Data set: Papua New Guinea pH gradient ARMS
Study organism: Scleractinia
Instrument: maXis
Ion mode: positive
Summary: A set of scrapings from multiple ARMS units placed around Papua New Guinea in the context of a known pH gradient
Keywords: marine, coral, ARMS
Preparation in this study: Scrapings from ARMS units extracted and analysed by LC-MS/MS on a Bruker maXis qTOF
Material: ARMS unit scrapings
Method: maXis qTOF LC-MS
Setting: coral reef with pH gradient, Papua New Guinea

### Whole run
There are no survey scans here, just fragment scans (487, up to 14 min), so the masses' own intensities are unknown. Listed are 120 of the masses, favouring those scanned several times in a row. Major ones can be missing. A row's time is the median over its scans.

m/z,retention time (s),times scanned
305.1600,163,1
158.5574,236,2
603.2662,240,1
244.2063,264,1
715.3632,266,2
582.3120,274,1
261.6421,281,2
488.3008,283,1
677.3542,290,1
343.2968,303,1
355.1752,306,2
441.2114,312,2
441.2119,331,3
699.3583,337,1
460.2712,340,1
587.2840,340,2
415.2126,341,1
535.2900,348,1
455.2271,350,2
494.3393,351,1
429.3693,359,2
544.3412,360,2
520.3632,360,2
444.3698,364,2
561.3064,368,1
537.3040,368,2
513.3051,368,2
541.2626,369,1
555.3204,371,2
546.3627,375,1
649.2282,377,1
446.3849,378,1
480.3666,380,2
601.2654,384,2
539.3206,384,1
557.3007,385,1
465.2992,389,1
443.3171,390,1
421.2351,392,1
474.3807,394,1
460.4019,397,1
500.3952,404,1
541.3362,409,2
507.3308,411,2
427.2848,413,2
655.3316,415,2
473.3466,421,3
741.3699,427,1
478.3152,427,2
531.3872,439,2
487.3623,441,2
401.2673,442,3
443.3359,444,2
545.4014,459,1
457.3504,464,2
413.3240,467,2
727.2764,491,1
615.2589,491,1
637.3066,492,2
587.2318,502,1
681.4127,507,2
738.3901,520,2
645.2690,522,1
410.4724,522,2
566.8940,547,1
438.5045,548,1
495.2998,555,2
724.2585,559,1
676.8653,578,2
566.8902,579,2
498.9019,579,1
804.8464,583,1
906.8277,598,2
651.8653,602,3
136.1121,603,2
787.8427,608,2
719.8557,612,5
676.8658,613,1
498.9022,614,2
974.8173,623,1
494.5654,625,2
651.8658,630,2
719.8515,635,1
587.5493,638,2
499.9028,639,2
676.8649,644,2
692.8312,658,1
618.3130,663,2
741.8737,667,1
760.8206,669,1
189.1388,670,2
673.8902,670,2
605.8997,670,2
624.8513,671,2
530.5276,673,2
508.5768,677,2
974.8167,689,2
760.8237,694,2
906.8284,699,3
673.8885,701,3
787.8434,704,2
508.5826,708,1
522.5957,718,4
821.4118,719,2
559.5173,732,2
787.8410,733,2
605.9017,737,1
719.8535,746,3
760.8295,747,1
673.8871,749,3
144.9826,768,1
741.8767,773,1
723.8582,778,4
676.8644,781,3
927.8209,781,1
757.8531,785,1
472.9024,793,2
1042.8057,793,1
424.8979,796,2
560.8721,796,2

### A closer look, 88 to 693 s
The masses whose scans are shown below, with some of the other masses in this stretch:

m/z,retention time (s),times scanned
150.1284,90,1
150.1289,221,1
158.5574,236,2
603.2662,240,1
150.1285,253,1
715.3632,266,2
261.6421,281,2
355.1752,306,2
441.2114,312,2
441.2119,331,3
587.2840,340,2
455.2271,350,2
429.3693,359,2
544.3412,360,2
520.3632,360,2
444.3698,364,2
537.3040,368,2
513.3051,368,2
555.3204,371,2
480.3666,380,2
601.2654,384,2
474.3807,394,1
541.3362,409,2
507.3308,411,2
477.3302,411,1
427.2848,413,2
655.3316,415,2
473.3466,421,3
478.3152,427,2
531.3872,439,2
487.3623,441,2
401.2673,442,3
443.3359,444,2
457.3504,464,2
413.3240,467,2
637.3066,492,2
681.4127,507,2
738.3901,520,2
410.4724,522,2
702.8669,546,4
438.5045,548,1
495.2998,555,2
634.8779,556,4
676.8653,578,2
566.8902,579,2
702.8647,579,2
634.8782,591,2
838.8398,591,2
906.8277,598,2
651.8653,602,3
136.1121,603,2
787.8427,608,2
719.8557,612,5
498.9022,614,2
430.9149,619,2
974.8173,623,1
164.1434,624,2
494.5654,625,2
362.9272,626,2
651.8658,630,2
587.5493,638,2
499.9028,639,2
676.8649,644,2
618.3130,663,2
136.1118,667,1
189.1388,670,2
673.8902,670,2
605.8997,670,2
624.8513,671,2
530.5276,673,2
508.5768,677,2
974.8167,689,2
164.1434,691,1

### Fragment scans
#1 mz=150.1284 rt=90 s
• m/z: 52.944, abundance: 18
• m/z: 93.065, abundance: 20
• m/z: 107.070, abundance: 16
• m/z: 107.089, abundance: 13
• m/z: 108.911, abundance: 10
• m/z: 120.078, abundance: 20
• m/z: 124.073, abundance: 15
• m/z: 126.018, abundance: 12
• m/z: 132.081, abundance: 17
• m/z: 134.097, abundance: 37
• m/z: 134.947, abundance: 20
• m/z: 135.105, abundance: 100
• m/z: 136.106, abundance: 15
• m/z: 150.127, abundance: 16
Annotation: Best ion formula, uncertain: C10H16N+. A better scan would help confirm this. Much of the strong signal is not assigned to this ion.

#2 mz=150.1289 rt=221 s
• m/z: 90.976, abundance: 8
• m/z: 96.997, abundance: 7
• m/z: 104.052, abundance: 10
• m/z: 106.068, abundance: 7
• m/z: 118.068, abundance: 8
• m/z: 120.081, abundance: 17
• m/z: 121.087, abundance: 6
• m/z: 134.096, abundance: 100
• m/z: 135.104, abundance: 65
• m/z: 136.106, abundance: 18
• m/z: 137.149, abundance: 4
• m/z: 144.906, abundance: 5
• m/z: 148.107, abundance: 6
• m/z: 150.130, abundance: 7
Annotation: Best ion formula, uncertain: C10H16N+. A better scan would help confirm this.

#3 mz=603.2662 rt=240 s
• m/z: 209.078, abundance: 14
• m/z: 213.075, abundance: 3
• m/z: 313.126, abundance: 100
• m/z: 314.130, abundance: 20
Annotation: Best ion formula, uncertain: C26H44NaO14+.

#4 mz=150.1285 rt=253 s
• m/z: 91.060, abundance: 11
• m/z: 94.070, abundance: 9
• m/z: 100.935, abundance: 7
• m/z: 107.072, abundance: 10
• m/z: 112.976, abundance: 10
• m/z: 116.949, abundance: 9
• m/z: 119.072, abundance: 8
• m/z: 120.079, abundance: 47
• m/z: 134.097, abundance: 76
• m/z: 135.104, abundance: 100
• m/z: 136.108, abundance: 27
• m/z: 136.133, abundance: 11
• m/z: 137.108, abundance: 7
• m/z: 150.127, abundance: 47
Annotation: Best ion formula, uncertain: C10H16N+. A better scan would help confirm this.

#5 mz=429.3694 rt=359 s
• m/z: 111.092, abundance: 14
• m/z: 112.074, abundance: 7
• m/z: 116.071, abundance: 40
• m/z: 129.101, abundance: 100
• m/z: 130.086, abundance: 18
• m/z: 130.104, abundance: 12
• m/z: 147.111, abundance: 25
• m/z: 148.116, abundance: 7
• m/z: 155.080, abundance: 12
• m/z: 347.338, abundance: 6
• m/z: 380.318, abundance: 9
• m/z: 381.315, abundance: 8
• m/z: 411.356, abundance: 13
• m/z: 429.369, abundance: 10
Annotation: Best ion formula, uncertain: C24H49N2O4+.

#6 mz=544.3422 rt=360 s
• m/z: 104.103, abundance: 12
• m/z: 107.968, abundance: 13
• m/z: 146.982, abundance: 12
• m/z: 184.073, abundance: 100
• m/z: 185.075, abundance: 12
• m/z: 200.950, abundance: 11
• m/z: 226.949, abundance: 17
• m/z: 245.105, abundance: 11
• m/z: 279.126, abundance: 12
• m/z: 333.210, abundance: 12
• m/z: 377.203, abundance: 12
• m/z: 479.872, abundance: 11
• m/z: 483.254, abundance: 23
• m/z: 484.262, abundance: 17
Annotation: Best ion formula, uncertain: C28H51NO7P+. A better scan would help confirm this.

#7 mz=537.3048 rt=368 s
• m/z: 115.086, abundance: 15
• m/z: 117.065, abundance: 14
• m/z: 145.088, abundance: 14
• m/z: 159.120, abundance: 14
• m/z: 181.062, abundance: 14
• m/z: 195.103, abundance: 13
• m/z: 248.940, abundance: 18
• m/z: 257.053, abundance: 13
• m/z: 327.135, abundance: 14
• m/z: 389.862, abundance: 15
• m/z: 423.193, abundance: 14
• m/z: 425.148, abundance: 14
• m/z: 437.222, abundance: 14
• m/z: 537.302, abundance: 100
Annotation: Best ion formula, uncertain: C24H52NaO7P2+. Another ion of the same compound would help confirm this.

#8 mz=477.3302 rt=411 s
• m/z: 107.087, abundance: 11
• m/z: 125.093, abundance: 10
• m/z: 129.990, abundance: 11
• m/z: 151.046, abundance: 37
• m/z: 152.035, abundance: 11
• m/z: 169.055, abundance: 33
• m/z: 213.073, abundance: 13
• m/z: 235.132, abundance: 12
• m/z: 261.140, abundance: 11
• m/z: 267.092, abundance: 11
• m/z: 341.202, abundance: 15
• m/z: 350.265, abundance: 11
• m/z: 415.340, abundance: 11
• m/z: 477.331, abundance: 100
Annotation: Ion formula C25H46N2NaO5+; adduct and structure open. Another ion of the same compound would help confirm this.

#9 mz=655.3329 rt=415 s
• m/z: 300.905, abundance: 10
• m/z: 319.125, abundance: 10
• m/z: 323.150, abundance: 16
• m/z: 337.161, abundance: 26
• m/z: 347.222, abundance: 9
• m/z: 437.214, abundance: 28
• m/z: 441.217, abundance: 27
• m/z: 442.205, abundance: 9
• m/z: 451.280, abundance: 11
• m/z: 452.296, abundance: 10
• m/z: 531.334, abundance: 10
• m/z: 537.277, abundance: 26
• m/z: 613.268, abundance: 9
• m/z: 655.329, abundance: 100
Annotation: Best ion formula, uncertain: C31H52NaO13+. A better scan would help confirm this.
Chance of each structure for C31H52O13 [M+Na]+: COC(=O)C(OC(=O)C(OC(=O)C(OC(=O)C(OC(=O)C(OC(=O)C(O)C(C)C)C(C)C)C(C)C)C(C)C)C(C)C)C(C)C 0.27 | not listed 0.73

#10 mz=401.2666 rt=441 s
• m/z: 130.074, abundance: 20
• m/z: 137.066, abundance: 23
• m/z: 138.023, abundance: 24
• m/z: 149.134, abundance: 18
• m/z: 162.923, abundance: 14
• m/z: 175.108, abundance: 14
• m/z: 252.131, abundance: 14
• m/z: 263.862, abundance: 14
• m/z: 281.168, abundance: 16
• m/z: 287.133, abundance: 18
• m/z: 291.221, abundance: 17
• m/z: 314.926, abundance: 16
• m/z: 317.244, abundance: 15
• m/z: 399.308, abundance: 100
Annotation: Best ion formula, uncertain: C23H38NaO4+. Another ion of the same compound would help confirm this. Much of the strong signal is not assigned to this ion.

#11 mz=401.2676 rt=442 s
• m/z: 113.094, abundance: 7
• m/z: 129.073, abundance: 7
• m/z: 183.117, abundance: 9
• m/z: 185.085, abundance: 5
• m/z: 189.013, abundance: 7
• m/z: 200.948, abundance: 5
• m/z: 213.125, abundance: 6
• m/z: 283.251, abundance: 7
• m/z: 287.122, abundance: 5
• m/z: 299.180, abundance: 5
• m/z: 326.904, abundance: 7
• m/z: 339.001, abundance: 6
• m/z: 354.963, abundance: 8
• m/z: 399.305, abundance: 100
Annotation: Best ion formula, uncertain: C23H38NaO4+. Another ion of the same compound would help confirm this. Much of the strong signal is not assigned to this ion.

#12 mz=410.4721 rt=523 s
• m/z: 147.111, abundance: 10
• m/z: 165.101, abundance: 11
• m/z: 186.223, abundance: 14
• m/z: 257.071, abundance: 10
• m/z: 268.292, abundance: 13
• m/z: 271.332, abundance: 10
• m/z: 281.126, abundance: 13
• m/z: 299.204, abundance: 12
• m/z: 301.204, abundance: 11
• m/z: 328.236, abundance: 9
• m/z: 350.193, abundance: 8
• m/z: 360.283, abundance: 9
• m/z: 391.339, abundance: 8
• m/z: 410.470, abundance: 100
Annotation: Best ion formula, uncertain: C28H60N+.

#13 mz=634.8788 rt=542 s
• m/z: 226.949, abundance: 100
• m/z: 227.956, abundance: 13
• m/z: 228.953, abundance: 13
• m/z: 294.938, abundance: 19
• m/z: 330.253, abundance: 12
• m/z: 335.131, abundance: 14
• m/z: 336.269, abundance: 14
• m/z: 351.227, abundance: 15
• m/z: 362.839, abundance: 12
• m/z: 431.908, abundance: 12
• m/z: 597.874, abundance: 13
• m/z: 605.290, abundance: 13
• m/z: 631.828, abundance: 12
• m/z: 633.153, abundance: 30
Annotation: Reads as salt cluster ion. A better scan would help confirm this.

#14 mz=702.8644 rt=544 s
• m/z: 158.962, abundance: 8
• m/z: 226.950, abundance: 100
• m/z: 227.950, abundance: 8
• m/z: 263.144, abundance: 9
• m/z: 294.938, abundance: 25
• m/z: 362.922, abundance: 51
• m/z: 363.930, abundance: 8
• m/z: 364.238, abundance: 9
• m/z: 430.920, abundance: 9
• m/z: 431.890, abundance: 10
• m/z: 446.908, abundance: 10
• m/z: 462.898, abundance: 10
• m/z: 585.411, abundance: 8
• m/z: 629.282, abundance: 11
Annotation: Reads as salt cluster ion. A better scan would help confirm this.

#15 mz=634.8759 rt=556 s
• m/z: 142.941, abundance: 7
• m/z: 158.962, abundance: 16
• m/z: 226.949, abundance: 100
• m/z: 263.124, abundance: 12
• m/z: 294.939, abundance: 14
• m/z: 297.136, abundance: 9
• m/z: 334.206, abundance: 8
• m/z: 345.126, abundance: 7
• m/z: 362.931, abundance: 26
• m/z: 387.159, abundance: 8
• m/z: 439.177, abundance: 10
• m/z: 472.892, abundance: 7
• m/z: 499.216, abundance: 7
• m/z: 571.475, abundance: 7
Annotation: Reads as salt cluster ion. A better scan would help confirm this.

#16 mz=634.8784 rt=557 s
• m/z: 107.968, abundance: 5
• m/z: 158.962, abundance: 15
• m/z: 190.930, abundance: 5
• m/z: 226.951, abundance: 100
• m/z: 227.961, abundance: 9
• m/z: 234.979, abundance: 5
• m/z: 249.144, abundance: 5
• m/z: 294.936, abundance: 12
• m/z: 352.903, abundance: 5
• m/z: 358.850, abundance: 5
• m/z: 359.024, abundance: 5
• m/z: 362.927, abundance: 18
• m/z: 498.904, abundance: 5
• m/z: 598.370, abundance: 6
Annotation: Reads as salt cluster ion. A better scan would help confirm this.

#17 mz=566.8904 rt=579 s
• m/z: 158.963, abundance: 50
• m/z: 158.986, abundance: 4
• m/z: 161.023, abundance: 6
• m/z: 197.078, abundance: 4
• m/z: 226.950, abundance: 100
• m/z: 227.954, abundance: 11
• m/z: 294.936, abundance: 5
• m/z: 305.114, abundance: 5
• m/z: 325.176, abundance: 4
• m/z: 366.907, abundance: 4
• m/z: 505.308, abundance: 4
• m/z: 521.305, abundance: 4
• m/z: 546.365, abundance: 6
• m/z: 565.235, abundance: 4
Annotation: Reads as salt cluster ion.

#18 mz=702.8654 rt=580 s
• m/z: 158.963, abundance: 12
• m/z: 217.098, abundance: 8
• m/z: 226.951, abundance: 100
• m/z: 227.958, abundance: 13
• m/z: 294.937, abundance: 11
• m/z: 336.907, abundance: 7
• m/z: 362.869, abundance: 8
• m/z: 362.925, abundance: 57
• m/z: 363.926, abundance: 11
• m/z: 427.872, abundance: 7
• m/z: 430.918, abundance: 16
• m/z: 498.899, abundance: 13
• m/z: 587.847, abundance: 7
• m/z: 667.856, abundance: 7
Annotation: Reads as salt cluster ion. A better scan would help confirm this.

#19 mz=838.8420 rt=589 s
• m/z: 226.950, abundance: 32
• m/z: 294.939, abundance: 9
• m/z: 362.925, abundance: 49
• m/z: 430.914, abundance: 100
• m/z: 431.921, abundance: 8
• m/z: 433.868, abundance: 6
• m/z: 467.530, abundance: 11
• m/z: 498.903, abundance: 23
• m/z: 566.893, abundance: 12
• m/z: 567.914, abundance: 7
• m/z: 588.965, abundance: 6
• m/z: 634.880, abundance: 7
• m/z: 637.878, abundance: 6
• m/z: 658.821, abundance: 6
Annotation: Reads as salt cluster ion. A better scan would help confirm this.

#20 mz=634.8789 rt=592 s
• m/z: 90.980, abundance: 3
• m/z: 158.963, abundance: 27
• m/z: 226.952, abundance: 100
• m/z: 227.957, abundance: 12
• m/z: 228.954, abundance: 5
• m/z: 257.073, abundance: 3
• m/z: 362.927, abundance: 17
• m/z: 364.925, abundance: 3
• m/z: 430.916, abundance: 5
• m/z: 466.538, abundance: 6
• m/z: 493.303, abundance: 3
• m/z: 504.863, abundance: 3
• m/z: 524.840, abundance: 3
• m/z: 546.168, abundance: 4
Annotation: Reads as salt cluster ion.

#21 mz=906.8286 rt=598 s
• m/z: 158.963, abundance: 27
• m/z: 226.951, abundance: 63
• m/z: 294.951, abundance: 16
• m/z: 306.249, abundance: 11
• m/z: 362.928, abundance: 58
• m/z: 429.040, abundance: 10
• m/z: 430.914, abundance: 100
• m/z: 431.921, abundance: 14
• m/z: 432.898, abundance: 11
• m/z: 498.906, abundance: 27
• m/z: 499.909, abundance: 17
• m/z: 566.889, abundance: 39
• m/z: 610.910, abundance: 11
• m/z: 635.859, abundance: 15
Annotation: Reads as salt cluster ion. A better scan would help confirm this.

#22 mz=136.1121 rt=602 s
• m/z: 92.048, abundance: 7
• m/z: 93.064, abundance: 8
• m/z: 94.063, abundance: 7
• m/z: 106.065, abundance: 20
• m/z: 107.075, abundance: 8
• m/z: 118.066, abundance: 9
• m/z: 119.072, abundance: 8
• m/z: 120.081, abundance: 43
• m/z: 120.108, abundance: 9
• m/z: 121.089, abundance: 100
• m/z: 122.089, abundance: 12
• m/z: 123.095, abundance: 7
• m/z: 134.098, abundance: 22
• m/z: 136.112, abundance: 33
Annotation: Ion formula C9H14N+; adduct and structure open. Class: Pyridines and derivatives.

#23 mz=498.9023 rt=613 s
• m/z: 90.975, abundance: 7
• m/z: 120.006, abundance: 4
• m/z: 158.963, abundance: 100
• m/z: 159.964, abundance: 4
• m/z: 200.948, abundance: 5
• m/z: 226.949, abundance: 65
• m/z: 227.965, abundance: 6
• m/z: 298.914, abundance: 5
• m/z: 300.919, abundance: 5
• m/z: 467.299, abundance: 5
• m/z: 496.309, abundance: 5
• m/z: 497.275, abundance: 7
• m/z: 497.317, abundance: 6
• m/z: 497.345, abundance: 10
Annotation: Reads as salt cluster ion.

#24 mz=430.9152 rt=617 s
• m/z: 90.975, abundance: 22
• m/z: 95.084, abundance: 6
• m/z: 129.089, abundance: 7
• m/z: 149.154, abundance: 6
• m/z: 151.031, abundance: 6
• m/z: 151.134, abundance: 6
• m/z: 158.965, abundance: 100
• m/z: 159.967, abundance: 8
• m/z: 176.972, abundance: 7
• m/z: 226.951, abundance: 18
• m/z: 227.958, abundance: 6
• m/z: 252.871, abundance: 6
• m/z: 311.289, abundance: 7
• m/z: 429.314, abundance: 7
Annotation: Reads as salt cluster ion.

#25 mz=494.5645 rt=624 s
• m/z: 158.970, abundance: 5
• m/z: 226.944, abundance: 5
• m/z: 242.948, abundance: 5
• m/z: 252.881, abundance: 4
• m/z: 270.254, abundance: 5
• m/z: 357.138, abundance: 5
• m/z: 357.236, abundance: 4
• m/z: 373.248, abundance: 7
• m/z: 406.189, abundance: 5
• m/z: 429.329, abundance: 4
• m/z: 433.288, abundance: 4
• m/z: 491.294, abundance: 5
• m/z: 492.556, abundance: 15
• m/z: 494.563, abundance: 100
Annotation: Best ion formula, uncertain: C34H72N+. A better scan would help confirm this.

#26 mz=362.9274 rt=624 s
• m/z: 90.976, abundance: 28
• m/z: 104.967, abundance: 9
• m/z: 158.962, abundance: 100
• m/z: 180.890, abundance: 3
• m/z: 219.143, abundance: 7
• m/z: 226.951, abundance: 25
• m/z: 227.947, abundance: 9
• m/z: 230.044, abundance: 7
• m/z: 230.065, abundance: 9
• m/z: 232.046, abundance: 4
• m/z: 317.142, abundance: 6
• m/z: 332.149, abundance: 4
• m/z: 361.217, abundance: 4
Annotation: Reads as salt cluster ion.

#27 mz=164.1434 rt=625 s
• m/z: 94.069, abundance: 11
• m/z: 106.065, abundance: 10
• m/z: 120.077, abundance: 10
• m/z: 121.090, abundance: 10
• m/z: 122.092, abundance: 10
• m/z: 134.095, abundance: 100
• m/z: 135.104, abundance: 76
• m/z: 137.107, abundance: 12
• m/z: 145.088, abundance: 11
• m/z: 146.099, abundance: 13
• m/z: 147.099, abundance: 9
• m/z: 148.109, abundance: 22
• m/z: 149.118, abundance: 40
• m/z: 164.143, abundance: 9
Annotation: Ion C11H18N+, likely [M+H]+ of C11H17N; structure open. Class: Pyridines and derivatives. A better scan would help confirm this.

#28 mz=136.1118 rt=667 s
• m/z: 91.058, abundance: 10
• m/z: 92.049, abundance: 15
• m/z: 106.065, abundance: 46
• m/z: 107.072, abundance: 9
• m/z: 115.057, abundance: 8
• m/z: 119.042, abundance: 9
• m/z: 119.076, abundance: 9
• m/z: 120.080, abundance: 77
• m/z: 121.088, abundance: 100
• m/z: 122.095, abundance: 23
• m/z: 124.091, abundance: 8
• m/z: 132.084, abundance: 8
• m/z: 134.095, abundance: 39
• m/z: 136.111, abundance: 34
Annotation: Ion formula C9H14N+; adduct and structure open. Class: Pyridines and derivatives.

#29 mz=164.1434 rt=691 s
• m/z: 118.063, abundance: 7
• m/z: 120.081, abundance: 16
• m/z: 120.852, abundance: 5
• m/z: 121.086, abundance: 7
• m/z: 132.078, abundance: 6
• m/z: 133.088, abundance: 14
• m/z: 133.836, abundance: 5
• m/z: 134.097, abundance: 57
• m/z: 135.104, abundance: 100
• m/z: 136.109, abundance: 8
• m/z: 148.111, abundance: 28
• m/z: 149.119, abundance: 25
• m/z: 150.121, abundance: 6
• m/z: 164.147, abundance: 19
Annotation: Ion C11H18N+, likely [M+H]+ of C11H17N; structure open.

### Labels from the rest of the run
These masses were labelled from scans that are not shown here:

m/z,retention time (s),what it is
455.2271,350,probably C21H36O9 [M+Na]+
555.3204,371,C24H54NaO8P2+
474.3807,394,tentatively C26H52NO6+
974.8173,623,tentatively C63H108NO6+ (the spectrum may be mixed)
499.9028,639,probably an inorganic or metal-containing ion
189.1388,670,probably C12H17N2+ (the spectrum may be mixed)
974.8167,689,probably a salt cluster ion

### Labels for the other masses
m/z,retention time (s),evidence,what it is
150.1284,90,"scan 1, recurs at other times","tentatively C10H16N+ (the spectrum may be mixed) (perhaps background, or a peak's tail)"
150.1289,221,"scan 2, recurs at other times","tentatively C10H16N+ (perhaps background, or a peak's tail)"
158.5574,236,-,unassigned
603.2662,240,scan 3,tentatively C26H44NaO14+
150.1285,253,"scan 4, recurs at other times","tentatively C10H16N+ (perhaps background, or a peak's tail)"
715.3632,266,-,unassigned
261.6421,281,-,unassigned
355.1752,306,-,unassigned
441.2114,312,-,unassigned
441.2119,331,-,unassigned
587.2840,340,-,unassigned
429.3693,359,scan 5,tentatively C24H49N2O4+
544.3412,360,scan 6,tentatively C28H51NO7P+
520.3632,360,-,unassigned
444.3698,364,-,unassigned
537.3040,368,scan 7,tentatively C24H52NaO7P2+
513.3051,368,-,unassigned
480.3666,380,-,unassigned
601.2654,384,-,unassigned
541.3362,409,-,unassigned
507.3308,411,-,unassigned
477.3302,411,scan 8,probably C25H46N2NaO5+
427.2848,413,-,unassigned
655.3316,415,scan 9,tentatively C31H52NaO13+
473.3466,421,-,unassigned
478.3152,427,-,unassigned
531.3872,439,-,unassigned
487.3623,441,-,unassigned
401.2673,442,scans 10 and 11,tentatively C23H38NaO4+ (the spectrum may be mixed)
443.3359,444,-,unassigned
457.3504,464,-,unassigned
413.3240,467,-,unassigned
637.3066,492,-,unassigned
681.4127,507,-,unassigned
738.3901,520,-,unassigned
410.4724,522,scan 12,tentatively C28H60N+
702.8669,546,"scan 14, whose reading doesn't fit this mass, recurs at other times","unassigned (perhaps background, or a peak's tail)"
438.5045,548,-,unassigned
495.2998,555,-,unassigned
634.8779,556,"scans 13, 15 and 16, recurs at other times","probably a salt cluster ion (perhaps background, or a peak's tail)"
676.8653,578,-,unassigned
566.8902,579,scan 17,probably a salt cluster ion
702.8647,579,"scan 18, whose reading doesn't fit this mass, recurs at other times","unassigned (perhaps background, or a peak's tail)"
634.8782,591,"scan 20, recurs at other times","probably a salt cluster ion (perhaps background, or a peak's tail)"
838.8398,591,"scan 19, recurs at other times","probably a salt cluster ion (perhaps background, or a peak's tail)"
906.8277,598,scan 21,probably a salt cluster ion
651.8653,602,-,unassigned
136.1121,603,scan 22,C9H14N+
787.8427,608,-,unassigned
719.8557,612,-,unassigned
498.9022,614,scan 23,probably a salt cluster ion
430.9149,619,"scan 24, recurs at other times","probably a salt cluster ion (perhaps background, or a peak's tail)"
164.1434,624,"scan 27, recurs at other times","probably C11H17N [M+H]+ (perhaps background, or a peak's tail)"
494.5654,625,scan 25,tentatively C34H72N+
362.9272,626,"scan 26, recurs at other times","probably a salt cluster ion (perhaps background, or a peak's tail)"
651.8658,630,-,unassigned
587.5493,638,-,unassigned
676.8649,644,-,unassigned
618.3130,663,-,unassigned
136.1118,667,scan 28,C9H14N+
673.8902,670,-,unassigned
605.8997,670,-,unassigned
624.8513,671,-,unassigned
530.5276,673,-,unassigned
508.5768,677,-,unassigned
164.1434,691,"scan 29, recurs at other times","probably C11H17N [M+H]+ (perhaps background, or a peak's tail)"